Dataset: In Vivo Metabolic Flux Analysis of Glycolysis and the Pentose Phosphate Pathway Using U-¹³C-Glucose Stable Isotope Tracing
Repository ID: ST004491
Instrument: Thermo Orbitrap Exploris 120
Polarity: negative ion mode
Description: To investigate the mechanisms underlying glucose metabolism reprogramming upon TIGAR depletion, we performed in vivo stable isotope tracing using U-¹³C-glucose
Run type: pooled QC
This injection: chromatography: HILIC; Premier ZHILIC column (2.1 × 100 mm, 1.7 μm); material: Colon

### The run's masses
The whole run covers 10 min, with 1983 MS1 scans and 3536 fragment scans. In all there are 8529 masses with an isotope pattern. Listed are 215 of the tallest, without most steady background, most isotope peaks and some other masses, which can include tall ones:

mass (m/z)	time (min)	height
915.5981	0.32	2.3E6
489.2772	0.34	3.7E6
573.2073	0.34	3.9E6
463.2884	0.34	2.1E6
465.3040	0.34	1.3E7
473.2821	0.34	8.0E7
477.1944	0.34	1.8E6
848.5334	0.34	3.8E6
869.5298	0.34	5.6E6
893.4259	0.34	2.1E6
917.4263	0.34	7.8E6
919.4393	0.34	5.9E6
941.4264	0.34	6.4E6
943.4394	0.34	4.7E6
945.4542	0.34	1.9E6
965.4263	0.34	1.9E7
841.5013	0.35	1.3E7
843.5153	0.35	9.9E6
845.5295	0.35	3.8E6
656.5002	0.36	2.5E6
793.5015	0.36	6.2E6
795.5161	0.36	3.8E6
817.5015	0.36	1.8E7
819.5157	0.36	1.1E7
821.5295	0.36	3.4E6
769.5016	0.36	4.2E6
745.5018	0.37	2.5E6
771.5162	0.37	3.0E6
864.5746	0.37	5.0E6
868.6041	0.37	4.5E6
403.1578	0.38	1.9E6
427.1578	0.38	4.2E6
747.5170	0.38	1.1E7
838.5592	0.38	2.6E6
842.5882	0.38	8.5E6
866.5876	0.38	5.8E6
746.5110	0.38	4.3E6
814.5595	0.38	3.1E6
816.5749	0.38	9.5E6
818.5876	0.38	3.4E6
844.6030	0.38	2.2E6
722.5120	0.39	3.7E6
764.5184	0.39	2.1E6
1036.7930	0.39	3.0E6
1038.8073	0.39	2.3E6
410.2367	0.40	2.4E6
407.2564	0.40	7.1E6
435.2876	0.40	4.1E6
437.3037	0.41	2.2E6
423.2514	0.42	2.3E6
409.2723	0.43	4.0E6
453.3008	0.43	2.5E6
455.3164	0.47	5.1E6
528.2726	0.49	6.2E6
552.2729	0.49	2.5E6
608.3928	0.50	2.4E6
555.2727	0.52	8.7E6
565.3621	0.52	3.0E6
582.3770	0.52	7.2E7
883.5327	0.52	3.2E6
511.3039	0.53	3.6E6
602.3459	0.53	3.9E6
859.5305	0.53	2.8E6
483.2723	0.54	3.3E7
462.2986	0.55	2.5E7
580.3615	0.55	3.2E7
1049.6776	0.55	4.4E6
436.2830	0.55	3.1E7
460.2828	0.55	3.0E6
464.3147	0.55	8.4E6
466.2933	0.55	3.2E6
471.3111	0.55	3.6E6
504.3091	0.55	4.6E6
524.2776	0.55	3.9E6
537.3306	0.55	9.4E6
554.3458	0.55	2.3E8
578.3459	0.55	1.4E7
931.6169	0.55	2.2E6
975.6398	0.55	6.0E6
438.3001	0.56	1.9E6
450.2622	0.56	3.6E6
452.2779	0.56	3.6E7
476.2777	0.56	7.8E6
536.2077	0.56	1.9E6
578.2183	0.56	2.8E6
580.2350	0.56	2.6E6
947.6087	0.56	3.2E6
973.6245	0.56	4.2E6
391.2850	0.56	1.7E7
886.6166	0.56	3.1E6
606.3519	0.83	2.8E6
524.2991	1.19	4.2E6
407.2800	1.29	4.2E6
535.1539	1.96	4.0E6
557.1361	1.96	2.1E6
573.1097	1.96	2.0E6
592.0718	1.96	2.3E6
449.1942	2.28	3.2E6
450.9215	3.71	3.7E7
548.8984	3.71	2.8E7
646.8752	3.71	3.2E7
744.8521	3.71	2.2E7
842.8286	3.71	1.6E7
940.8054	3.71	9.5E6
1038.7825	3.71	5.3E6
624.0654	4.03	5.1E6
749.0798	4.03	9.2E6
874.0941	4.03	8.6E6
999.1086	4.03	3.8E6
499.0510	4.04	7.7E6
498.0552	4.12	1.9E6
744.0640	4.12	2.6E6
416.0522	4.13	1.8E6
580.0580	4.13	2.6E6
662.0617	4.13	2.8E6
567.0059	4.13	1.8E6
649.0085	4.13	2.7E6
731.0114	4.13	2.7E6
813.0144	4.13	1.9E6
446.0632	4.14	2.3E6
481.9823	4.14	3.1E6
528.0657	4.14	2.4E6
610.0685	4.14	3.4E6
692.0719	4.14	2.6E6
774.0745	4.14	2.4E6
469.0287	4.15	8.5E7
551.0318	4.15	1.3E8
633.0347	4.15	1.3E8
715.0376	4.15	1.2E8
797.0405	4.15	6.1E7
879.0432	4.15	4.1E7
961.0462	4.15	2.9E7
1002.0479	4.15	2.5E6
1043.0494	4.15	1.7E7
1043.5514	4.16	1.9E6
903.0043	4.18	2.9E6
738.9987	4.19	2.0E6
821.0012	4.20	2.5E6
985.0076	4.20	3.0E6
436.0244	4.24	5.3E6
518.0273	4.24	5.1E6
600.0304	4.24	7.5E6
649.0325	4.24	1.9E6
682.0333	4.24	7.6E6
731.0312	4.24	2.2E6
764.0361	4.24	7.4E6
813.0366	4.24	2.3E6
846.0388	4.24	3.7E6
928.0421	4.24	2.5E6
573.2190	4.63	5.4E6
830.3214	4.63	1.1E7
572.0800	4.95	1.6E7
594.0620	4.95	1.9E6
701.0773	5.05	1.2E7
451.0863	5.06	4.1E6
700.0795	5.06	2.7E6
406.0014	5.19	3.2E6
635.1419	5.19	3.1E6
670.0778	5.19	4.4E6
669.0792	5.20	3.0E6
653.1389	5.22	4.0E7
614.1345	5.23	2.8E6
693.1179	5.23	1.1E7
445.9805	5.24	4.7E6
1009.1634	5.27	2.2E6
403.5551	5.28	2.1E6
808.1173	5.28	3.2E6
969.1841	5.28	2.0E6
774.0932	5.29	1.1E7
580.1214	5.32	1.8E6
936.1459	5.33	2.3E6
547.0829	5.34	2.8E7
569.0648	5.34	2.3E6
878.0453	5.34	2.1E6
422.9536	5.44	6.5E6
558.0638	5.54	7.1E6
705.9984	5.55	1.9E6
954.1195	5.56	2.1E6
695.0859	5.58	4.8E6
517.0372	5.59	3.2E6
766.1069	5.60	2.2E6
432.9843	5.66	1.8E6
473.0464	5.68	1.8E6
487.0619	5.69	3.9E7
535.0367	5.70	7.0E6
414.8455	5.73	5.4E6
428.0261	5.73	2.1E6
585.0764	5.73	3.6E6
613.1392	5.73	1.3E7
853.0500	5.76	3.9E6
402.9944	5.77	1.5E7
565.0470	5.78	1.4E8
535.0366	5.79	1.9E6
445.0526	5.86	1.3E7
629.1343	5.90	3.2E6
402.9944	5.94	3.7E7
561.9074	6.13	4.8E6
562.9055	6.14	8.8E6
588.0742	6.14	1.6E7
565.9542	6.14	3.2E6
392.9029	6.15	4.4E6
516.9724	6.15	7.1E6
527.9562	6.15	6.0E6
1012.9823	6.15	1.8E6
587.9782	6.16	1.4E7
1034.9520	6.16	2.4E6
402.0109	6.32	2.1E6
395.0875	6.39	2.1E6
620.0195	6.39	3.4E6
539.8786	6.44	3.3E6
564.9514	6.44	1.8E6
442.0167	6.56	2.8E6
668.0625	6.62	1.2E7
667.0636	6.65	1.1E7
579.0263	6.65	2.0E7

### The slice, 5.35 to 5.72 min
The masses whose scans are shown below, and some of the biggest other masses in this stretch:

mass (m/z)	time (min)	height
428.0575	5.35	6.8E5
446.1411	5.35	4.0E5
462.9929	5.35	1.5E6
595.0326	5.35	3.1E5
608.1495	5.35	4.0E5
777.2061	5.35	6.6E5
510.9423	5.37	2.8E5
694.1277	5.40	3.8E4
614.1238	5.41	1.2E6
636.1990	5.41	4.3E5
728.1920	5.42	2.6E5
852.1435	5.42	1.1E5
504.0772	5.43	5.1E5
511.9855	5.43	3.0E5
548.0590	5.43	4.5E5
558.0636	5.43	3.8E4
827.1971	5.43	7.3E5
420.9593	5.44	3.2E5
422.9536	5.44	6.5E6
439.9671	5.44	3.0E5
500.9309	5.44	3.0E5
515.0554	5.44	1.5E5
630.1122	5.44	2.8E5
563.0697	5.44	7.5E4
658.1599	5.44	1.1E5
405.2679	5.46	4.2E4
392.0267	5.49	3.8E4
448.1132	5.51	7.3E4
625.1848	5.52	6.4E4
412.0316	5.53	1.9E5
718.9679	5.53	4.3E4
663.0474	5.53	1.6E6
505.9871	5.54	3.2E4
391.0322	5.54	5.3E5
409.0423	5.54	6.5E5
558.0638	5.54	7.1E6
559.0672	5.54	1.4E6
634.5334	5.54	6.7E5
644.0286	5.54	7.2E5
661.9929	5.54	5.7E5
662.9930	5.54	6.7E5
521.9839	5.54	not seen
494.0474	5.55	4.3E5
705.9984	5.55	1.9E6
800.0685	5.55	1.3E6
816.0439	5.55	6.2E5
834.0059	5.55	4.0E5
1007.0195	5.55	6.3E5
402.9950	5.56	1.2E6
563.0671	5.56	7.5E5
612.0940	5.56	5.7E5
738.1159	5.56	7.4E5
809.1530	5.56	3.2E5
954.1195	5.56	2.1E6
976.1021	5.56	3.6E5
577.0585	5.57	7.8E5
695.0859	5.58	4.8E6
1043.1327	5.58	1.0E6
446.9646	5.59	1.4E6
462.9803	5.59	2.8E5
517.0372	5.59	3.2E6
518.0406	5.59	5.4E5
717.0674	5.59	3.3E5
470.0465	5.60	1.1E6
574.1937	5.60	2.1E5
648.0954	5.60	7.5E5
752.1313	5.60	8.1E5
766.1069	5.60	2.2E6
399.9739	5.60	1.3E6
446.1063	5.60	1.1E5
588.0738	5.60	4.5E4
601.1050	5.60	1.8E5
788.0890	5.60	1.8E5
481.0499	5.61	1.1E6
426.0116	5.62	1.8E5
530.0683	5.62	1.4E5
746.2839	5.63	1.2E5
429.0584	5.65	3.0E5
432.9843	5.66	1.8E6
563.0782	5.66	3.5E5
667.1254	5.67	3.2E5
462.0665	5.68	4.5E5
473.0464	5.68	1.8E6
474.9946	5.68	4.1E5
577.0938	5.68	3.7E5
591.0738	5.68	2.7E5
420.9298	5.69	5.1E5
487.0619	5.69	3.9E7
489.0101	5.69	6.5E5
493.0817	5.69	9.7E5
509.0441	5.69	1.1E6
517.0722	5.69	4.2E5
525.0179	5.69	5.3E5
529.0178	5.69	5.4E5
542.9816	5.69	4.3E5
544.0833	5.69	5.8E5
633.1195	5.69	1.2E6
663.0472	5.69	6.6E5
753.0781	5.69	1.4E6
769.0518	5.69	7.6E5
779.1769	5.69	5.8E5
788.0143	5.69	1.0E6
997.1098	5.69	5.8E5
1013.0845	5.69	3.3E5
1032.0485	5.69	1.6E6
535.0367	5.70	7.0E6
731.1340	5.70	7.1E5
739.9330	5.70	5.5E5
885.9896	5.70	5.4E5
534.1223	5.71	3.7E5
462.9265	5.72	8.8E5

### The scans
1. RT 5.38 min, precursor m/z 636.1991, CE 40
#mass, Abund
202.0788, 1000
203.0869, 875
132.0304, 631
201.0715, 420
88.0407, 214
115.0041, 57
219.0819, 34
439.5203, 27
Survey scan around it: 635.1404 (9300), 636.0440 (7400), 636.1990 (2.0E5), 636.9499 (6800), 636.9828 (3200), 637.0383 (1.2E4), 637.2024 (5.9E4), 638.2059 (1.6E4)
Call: Low-mass fragments fit 115.0041 C4H3O4-, 88.0407 C3H6NO2-.

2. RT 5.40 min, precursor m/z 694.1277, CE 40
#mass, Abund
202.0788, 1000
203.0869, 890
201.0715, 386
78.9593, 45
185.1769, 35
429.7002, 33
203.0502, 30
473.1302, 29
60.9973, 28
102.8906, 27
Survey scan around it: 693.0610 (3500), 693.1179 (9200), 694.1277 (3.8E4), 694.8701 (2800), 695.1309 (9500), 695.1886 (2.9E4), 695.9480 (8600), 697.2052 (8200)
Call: Unassigned.

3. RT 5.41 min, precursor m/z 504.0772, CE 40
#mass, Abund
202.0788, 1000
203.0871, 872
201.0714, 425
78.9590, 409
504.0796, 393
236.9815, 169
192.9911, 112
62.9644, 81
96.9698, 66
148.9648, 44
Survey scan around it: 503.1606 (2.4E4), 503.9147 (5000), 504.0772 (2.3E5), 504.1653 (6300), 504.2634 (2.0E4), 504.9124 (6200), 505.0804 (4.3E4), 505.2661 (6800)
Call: Reads as copper adduct ion (CuC17H26N2O10Na-). (p = 0.68)

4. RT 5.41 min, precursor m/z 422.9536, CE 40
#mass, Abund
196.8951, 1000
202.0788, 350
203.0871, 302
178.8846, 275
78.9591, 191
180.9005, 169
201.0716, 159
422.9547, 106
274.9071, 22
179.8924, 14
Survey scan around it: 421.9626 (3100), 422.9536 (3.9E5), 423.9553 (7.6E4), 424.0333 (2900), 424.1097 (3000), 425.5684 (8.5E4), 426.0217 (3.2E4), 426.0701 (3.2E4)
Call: Likely inorganic or metal-containing ion. (p = 0.80)

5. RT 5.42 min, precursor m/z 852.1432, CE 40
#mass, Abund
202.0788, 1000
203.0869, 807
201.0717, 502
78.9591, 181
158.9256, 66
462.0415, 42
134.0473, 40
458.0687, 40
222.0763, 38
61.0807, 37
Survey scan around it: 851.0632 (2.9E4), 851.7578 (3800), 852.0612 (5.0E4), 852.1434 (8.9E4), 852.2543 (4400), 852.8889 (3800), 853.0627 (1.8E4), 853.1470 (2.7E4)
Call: [M-H]- of C25H42N7O18P3S; best candidate, uncertain: hydroxybutanoyl-CoA, CC(O)CC(=O)SCCNC(=O)CCNC(=O)C(O)C(C)(C)COP(=O)(O)OP(=O)(O)OCC1OC(n2cnc3c(N)ncnc32)C(O)C1OP(=O)(O)O. (p = 0.51).
Peak assignments:
- m/z 78.9591 O3P-
- m/z 134.0473 C5H4N5-
Chance of each structure for C25H42N7O18P3S [M-H]-:
- hydroxybutanoyl-CoA, CC(O)CC(=O)SCCNC(=O)CCNC(=O)C(O)C(C)(C)COP(=O)(O)OP(=O)(O)OCC1OC(n2cnc3c(N)ncnc32)C(O)C1OP(=O)(O)O: 51%
- 3-Hydroxyisobutyryl-CoA, CC(CO)C(=O)SCCNC(=O)CCNC(=O)C(O)C(C)(C)COP(=O)(O)OP(=O)(O)OCC1OC(n2cnc3c(N)ncnc32)C(O)C1OP(=O)(O)O: 3%
- something else: 46%

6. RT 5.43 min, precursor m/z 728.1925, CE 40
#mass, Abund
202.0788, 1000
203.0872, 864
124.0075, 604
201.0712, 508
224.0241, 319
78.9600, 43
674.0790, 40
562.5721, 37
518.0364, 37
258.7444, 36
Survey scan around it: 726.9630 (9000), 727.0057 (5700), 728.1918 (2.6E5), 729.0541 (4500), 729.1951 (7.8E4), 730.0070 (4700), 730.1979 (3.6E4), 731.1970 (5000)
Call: Ranked ion formulas (unconfirmed): C24H42NO22S- 0.82. Assuming C24H42NO22S-: fragments: 224.0241 C6H10NO6S-, 124.0075 C2H6NO3S-.

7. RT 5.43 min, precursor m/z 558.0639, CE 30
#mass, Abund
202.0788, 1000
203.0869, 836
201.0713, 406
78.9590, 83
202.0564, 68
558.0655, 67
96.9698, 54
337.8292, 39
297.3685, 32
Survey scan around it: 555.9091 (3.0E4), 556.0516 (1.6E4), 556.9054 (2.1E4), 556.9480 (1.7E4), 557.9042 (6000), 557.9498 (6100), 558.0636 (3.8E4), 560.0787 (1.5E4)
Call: Best ion formula, uncertain: C15H22N5O14P2-. (p = 0.66).
Peak assignments:
- m/z 78.9590 O3P-
- m/z 96.9698 H2O4P-
- m/z 558.0655 C15H22N5O14P2- (precursor)
Chance of each structure for C15H23N5O14P2 [M-H]-:
- Adenosine 5'-diphosphoribose, Nc1ncnc2c1ncn2C1OC(COP(=O)(O)OP(=O)(O)OCC2OC(O)C(O)C2O)C(O)C1O: 29%
- 1-(5-phospho-ribosyl)-5'-AMP, N=c1c2ncn(C3OC(COP(=O)(O)O)C(O)C3O)c2ncn1C1OC(COP(=O)(O)O)C(O)C1O: 4%
- something else: 67%

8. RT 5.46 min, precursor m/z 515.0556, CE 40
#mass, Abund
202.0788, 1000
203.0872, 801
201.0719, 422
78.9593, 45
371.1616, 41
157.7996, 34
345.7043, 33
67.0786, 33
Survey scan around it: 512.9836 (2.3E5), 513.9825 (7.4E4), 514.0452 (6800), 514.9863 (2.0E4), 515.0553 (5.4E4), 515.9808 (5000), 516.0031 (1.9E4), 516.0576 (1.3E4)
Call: Ranked ion formulas (unconfirmed): C15H20N2O16P- 0.09.

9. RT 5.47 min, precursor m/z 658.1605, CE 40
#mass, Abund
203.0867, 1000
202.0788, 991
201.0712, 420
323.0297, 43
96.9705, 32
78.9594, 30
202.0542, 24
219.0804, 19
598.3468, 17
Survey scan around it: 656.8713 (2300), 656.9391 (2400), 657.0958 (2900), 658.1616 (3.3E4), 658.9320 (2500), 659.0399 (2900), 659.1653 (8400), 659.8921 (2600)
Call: No annotation.

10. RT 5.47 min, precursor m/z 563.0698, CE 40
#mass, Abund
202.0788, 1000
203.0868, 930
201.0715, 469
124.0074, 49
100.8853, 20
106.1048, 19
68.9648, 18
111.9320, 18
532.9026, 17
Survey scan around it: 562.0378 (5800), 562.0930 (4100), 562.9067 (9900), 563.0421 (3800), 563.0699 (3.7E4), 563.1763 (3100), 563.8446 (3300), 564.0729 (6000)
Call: Ion C16H25N2O16P2-, likely [M-H]- of C16H26N2O16P2; structure open. This scan alone may not settle the call. (p = 0.72)

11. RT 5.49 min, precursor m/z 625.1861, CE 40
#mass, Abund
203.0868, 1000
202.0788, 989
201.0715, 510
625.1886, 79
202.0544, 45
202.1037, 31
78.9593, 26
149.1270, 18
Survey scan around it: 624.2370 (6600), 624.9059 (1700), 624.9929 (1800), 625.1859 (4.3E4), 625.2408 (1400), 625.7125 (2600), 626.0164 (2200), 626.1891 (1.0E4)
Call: Ranked ion formulas (unconfirmed): C31H33N2O10S- 0.11.

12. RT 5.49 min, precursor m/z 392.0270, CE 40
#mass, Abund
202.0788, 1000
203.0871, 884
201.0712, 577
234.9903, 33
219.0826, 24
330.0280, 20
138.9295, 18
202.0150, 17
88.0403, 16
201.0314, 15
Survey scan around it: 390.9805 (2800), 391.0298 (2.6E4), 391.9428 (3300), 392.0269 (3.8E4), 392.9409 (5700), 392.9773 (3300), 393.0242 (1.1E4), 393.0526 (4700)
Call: Ranked ion formulas (unconfirmed): C17H14NO6S2- 0.08.

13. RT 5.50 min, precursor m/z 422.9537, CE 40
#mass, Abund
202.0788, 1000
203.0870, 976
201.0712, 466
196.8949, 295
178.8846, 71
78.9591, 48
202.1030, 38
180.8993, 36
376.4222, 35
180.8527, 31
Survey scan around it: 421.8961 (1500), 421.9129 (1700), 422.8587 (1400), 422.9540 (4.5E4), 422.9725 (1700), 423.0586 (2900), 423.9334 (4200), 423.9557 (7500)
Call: Ranked ion formulas (unconfirmed): C17H12BrO6S- 0.51. If right, neutral C17H13BrO6S, [M-H]-.

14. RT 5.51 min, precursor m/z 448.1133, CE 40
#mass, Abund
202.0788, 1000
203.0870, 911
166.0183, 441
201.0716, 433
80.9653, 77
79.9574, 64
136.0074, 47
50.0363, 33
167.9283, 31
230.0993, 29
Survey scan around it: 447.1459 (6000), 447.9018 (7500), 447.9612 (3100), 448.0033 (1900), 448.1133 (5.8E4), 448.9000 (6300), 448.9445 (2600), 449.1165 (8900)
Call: Ranked ion formulas (unconfirmed): C24H19FN3O3S- 0.76. If right, neutral C24H20FN3O3S, [M-H]-. Assuming C24H19FN3O3S-: fragments: 136.0074 C3H6NO3S-, 80.9653 HO3S-.

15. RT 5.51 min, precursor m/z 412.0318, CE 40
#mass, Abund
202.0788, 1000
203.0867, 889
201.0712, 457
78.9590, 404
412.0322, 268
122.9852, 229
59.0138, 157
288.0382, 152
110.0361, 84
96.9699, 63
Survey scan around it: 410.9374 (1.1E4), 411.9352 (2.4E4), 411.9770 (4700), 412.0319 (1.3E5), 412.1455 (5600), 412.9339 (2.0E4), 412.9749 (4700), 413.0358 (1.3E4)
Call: Low-mass fragments fit 110.0361 C4H4N3O-, 59.0138 C2H3O2-.

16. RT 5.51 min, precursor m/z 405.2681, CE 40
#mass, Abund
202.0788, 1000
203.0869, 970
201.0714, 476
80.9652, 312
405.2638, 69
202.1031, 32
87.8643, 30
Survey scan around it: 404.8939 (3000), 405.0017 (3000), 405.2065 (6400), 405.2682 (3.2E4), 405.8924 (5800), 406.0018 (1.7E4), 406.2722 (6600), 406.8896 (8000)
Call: Ranked ion formulas (unconfirmed): C21H41O5S- 0.74. If right, neutral C21H42O5S, [M-H]-.

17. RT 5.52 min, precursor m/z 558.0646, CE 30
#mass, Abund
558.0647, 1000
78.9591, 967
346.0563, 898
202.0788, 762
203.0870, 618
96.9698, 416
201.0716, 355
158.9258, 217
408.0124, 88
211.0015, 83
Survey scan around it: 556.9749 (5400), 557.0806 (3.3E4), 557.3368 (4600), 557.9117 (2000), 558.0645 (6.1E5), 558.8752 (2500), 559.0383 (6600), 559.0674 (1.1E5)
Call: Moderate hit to Adenosine 5'-diphosphoribose, Nc1ncnc2c1ncn2C1OC(COP(=O)(O)OP(=O)(O)OCC2OC(O)C(O)C2O)C(O)C1O; C15H23N5O14P2 as [M-H]-. The formula is firmer than the structure. Ambiguous: Nc1ncnc2c1ncn2C1OC(COP(=O)(O)OP(=O)(O)OCC(O)C(O)C(O)C=O)C(O)C1O fits too.
Peak assignments:
- m/z 78.9591 O3P-
- m/z 96.9698 H2O4P-
- m/z 211.0015 C5H8O7P-
- m/z 346.0563 C10H13N5O7P-
- m/z 408.0124 C10H12N5O9P2-
- m/z 558.0647 C15H22N5O14P2- (precursor)

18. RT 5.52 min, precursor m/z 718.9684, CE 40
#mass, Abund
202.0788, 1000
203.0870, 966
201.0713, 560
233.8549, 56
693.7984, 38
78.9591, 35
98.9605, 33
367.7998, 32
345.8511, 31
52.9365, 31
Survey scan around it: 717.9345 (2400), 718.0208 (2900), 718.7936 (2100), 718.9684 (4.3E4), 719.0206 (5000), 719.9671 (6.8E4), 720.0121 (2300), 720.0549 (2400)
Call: No annotation.

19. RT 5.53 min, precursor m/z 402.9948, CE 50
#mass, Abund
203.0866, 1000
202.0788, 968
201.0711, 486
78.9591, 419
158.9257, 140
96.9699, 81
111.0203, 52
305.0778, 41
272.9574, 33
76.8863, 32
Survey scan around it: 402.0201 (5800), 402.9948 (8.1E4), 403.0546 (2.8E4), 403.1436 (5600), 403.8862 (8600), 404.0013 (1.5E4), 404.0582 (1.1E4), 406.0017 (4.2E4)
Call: Composition C9H13N2O12P2-; not identified further. Some main peaks are unassigned, so the spectrum may be mixed.

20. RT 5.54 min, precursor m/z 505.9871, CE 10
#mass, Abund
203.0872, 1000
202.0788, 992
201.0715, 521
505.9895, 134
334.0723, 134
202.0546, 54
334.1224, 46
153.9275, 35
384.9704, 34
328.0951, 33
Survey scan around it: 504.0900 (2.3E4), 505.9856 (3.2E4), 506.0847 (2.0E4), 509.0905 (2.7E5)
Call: Reads as copper adduct ion (CuC13H18N3O12Cl-). (p = 0.57)

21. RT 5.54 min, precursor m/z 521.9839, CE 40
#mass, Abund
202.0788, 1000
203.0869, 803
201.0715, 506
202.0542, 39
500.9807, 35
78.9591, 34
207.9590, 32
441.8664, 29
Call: Composition C10H15N5O14P3-; not identified further.

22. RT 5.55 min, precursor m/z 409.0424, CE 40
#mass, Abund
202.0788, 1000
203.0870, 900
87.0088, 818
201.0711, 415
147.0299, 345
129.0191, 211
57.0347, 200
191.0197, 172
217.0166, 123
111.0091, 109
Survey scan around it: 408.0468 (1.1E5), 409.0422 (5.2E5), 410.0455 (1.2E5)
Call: Reads as copper adduct ion (CuC14H20NO9-). (p = 0.54)

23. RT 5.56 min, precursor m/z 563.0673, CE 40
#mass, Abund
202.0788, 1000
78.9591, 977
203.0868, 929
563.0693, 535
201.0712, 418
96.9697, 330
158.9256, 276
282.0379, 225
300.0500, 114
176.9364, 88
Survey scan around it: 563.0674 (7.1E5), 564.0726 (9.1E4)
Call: Ion C16H25N2O16P2-, likely [M-H]- of C16H26N2O16P2; structure open. (p = 0.78).
Peak assignments:
- m/z 78.9591 O3P-
- m/z 96.9697 H2O4P-
- m/z 282.0379 C8H13NO8P-
- m/z 300.0500 C8H15NO9P-
- m/z 563.0693 C16H25N2O16P2- (precursor)

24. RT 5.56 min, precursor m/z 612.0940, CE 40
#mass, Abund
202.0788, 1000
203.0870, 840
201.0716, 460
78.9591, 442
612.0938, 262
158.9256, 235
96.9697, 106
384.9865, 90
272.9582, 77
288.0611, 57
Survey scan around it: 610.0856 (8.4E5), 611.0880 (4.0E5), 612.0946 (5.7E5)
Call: Ranked ion formulas (unconfirmed): C29H24Cl2N3O8- 0.11.

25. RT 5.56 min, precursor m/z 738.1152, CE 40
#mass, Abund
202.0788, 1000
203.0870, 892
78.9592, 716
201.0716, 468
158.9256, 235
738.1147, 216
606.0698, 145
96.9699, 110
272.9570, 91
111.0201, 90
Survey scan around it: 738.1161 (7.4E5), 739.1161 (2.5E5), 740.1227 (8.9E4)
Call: Ranked ion formulas (unconfirmed): C22H34N3O21P2- 0.66. If right, neutral C22H35N3O21P2, [M-H]-. Assuming C22H34N3O21P2-: peaks explained: 272.9570 C5H7O9P2-, 111.0201 C4H3N2O2-, 96.9699 H2O4P-, 78.9592 O3P-.

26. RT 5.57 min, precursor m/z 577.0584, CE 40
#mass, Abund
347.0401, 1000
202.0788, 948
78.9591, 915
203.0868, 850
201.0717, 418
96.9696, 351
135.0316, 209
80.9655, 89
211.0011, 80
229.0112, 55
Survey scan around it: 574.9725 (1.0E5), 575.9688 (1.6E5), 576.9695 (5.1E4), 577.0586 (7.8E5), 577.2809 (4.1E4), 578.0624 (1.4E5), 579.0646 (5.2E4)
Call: C15H23N4O16P2- fits the precursor's mass; [M-H]- of C15H24N4O16P2. Structure not assigned.
Peak assignments:
- m/z 78.9591 O3P-
- m/z 96.9696 H2O4P-
- m/z 135.0316 C5H3N4O-
- m/z 211.0011 C5H8O7P-
- m/z 347.0401 C10H12N4O8P-

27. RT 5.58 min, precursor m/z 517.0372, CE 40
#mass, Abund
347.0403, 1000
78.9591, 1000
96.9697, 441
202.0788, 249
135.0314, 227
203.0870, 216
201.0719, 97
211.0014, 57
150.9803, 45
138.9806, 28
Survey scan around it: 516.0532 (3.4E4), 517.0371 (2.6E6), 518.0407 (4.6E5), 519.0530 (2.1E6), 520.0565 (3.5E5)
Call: Formula only (level 4): C13H20N4O14P2, [M-H]-.
Peak assignments:
- m/z 78.9591 O3P-
- m/z 96.9697 H2O4P-
- m/z 135.0314 C5H3N4O-
- m/z 150.9803 C3H4O5P-
- m/z 211.0014 C5H8O7P-
- m/z 347.0403 C10H12N4O8P-

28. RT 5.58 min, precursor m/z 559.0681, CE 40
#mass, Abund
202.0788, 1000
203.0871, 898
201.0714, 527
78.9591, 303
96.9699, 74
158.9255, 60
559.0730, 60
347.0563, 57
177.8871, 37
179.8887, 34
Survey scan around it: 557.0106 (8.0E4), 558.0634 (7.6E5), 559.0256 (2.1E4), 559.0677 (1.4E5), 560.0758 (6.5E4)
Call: Likely Adenosine 5'-diphosphoribose, Nc1ncnc2c1ncn2C1OC(COP(=O)(O)OP(=O)(O)OCC2OC(O)C(O)C2O)C(O)C1O or a close isomer (C15H23N5O14P2, [M-H]-). The selected precursor is its M+1 isotope peak. (p = 0.85)

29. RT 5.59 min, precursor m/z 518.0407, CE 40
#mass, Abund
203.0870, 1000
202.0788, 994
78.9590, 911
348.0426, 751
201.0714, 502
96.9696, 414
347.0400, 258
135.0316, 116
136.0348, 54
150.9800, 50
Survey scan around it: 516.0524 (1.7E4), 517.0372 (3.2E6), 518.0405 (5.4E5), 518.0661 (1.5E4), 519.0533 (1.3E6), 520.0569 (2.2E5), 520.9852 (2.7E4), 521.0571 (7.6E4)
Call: Low-mass fragments fit 135.0316 C5H3N4O-. Ranked ion formulas (unconfirmed): C12H17N5O16P- 0.22.

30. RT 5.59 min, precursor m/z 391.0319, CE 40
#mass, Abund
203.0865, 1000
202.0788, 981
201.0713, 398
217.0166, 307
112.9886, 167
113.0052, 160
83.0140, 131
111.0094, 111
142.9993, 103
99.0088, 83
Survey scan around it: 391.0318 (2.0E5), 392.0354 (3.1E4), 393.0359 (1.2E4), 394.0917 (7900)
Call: Low-mass fragments fit 99.0088 C4H3O3-, 83.0140 C4H3O2-.

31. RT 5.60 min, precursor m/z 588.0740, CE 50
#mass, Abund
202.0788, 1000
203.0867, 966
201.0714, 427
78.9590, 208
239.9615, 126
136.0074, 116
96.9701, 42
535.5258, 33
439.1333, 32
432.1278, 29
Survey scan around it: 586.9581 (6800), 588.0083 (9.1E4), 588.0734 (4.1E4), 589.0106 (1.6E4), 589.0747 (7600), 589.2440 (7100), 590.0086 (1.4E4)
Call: Tentatively GDP-L-fucose, CC1OC(OP(=O)(O)OP(=O)(O)OCC2OC(n3cnc4c(=O)[nH]c(N)nc43)C(O)C2O)C(O)C(O)C1O or a related isomer (C16H25N5O15P2, [M-H]-). (p = 0.60) The spectrum may be mixed.
Peak assignments:
- m/z 78.9590 O3P-
- m/z 96.9701 H2O4P-

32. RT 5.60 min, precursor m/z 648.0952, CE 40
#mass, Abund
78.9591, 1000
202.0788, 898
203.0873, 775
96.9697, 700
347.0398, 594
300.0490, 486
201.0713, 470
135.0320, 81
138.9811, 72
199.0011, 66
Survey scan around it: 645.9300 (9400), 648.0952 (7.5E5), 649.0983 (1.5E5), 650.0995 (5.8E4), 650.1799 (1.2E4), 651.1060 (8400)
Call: Comes out with scan 31, and the two masses fit one molecule, C16H25N5O15P2, as [M-H]- there and [M+CH3COO]- here. So this ion is probably C18H28N5O17P2-.
Peak assignments:
- m/z 78.9591 O3P-
- m/z 96.9697 H2O4P-
- m/z 199.0011 C4H8O7P-
- m/z 347.0398 C10H12N4O8P-

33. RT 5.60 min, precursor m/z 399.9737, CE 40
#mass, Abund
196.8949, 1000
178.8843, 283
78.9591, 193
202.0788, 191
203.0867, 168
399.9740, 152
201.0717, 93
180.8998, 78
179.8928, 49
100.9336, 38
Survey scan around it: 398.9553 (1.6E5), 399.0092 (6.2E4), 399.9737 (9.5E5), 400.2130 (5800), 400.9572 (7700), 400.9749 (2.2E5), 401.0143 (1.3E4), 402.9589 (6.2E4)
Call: Likely inorganic or metal-containing ion. (p = 0.80)

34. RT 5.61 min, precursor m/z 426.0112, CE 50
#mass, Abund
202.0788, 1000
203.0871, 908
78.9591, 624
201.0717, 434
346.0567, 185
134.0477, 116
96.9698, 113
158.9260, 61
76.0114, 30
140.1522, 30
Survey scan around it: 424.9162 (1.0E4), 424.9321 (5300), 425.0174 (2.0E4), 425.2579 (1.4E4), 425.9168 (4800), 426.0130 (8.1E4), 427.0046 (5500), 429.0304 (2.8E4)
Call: Composition C10H13N5O10PS-; not identified further.

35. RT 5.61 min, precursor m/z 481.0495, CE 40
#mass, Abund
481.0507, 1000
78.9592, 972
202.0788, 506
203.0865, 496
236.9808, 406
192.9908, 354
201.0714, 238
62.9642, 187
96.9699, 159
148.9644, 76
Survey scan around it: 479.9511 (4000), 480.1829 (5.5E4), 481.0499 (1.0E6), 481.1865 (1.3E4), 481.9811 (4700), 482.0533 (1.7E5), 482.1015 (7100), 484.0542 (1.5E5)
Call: Ranked ion formulas (unconfirmed): C15H18N2O14P- 0.56. If right, neutral C15H19N2O14P, [M-H]-. Assuming C15H18N2O14P-: assigned ions: 236.9808 C6H6O8P-, 192.9908 C5H6O6P-, 148.9644 C3H2O5P-, 96.9699 H2O4P-, 78.9592 O3P-.

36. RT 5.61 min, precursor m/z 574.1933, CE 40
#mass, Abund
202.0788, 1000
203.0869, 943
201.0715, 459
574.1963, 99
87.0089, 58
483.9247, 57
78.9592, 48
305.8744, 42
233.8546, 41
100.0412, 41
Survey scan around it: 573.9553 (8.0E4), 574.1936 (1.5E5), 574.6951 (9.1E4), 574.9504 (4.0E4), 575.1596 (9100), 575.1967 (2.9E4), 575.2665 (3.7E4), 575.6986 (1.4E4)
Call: Low-mass fragments fit 87.0089 C3H3O3-. Ranked ion formulas (unconfirmed): C28H32NO12- 0.49. The spectrum may be mixed.

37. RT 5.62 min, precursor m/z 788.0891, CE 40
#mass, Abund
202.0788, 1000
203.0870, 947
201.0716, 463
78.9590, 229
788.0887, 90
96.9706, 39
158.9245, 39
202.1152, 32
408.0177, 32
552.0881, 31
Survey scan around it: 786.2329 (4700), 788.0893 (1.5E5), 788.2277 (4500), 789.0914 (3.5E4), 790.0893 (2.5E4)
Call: Likely Coenzyme a, CC(C)(COP(=O)(O)OP(=O)(O)OCC1OC(n2cnc3c(N)ncnc32)C(O)C1OP(=O)(O)O)C(O)C(=O)NCCC(=O)NCCS or a close isomer (C21H36N7O16P3S, [M+Na-2H]-). (p = 0.88). Likely class: Purine nucleotides. This ion alone may not settle the call.
Peak assignments:
- m/z 78.9590 O3P-
- m/z 788.0887 C21H34N7NaO16P3S- (precursor)

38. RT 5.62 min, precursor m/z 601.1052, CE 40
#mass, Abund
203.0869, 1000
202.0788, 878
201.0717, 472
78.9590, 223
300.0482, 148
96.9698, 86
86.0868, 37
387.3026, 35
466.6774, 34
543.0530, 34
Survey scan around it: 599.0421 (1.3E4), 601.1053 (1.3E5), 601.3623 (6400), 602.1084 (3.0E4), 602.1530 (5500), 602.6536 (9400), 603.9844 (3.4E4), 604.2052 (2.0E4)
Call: Best ion formula, uncertain: C16H31N2O18P2-. This ion alone may not settle the call. (p = 0.58).
Peak assignments:
- m/z 78.9590 O3P-
- m/z 96.9698 H2O4P-
- m/z 300.0482 C8H15NO9P-

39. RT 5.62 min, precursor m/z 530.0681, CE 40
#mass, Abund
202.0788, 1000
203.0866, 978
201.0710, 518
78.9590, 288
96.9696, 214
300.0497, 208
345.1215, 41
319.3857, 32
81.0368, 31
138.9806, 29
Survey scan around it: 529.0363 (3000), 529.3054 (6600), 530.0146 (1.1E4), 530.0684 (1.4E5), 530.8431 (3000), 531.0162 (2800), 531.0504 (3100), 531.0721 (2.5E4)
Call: Ranked ion formulas (unconfirmed): C13H26NO17P2- 0.70. Assuming C13H26NO17P2-: fragments: 300.0497 C8H15NO9P-, 96.9696 H2O4P-, 78.9590 O3P-.

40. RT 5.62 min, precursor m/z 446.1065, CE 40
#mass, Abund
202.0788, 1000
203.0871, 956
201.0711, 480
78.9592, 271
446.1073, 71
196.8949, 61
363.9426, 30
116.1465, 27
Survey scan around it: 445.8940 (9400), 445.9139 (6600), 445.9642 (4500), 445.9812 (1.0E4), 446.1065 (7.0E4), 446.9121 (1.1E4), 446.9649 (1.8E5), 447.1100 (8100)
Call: Ranked ion formulas (unconfirmed): C14H25NO13P- 0.72.

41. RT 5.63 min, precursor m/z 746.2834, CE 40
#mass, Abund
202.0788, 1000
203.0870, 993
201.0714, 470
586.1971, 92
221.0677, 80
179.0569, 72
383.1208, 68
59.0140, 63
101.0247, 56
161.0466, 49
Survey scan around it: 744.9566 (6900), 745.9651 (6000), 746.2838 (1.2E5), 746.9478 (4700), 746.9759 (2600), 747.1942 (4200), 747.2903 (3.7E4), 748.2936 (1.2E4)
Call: Low-mass fragments fit 101.0247 C4H5O3-, 59.0140 C2H3O2-.

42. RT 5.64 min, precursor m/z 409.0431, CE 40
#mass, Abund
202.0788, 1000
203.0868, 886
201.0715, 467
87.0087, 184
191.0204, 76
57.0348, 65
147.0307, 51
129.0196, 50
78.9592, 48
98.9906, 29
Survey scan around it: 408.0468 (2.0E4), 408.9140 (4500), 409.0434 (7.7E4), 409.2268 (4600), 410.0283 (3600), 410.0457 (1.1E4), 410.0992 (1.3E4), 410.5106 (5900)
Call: Reads as copper adduct ion (CuC14H20NO9-). (p = 0.54)

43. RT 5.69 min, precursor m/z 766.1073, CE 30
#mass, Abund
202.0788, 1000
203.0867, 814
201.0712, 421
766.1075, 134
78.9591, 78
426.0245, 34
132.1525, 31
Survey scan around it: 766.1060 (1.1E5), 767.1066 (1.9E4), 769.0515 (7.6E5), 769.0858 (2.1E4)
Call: Appears at about the same time as scan 37, and the two masses fit one molecule, C21H36N7O16P3S, as [M+Na-2H]- there and [M-H]- here. Coenzyme a, CC(C)(COP(=O)(O)OP(=O)(O)OCC1OC(n2cnc3c(N)ncnc32)C(O)C1OP(=O)(O)O)C(O)C(=O)NCCC(=O)NCCS or a close isomer (C21H36N7O16P3S, [M-H]-). This scan alone may not settle the call. (p = 0.92).
Peak assignments:
- m/z 78.9591 O3P-
- m/z 766.1075 C21H35N7O16P3S- (precursor)
Chance of each structure for C21H36N7O16P3S [M-H]-:
- Coenzyme a, CC(C)(COP(=O)(O)OP(=O)(O)OCC1OC(n2cnc3c(N)ncnc32)C(O)C1OP(=O)(O)O)C(O)C(=O)NCCC(=O)NCCS: 48%
- CC(C)(COP(=O)(O)OP(=O)(O)OCC1OC(n2cnc3c(N)ncnc32)C(OP(=O)(O)O)C1O)C(O)C(=O)NCCC(=O)NCCS: 4%
- something else: 48%

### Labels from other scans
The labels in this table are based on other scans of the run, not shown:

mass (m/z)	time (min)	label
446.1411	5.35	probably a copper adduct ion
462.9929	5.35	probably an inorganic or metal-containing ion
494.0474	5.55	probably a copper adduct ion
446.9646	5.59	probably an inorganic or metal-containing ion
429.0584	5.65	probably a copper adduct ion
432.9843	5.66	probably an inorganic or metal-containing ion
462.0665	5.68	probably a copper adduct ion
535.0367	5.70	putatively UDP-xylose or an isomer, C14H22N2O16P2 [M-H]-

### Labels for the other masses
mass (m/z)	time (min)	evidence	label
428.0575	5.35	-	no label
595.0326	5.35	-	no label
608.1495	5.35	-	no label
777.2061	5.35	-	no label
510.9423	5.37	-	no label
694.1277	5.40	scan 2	no label
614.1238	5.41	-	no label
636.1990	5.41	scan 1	no label
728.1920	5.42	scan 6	no label
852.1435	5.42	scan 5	tentatively hydroxybutanoyl-CoA, C25H42N7O18P3S [M-H]-
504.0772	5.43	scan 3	probably a copper adduct ion
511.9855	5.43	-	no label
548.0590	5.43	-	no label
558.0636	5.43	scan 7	tentatively C15H22N5O14P2-
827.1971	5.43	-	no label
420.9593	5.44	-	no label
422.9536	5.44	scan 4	probably an inorganic or metal-containing ion
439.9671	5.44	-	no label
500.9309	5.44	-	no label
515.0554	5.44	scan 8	no label
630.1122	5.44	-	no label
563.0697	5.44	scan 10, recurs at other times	probably C16H26N2O16P2 [M-H]- (perhaps background, or a peak's tail)
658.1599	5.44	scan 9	no label
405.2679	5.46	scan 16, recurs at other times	no label (perhaps background, or a peak's tail)
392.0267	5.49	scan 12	no label
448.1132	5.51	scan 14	no label
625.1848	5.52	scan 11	no label
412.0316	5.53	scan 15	no label
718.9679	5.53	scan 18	no label
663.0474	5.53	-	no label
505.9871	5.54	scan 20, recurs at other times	probably a copper adduct ion (perhaps background, or a peak's tail)
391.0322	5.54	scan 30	no label
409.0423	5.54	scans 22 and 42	probably a copper adduct ion
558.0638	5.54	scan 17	tentatively Adenosine 5'-diphosphoribose or an isomer, C15H23N5O14P2 [M-H]-
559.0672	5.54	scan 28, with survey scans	probably an isotope peak of 558.0638
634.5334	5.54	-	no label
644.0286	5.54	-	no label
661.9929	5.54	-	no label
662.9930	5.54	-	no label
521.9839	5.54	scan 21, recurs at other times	probably C10H15N5O14P3- (not in the survey scan, so doubtful) (perhaps background, or a peak's tail)
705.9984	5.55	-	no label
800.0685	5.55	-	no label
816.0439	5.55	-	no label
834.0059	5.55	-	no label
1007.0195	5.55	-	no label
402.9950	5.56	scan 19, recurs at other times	probably C9H13N2O12P2- (the spectrum may be mixed) (perhaps background, or a peak's tail)
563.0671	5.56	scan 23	probably C16H26N2O16P2 [M-H]-
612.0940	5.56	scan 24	no label
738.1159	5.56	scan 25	no label
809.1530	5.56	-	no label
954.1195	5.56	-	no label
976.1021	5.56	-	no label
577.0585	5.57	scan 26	probably C15H24N4O16P2 [M-H]-
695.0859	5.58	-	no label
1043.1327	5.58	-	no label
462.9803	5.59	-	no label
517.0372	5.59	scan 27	probably C13H20N4O14P2 [M-H]-
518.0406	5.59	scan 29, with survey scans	probably an isotope peak of 517.0372
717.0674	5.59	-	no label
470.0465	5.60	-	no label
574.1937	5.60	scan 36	no label
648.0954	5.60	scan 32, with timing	probably [M+CH3COO]- of the molecule that gives 588.0738 (tentatively GDP-L-fucose or an isomer)
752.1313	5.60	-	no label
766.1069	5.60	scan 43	likely Coenzyme a or an isomer, C21H36N7O16P3S [M-H]-
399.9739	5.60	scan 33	probably an inorganic or metal-containing ion
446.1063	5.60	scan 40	no label
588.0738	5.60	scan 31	tentatively GDP-L-fucose or an isomer, C16H25N5O15P2 [M-H]- (the spectrum may be mixed)
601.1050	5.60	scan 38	tentatively C16H31N2O18P2-
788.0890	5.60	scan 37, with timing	probably [M+Na-2H]- of the molecule that gives 766.1069 (likely Coenzyme a or an isomer)
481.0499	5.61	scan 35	no label
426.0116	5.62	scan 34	probably C10H13N5O10PS-
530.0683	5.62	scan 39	no label
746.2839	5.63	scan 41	no label
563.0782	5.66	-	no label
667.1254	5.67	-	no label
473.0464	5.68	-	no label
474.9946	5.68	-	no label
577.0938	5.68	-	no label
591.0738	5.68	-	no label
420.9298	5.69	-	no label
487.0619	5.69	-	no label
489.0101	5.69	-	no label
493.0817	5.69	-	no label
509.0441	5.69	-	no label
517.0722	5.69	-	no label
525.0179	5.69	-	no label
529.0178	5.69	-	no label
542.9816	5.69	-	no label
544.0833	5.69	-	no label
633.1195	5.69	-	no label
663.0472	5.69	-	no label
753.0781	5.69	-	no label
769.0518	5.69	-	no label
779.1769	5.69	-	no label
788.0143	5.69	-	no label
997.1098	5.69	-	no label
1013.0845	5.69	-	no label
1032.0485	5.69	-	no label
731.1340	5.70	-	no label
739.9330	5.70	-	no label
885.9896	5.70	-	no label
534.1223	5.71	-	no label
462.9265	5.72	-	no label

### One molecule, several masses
- At 5.60 min, 2 masses probably come from one molecule, likely Coenzyme a or an isomer (C21H36N7O16P3S): 766.1069 [M-H]- and 788.0890 [M+Na-2H]-.
- At 5.60 min, 2 masses probably come from one molecule, tentatively GDP-L-fucose or an isomer (C16H25N5O15P2): 588.0738 [M-H]- and 648.0954 [M+CH3COO]-.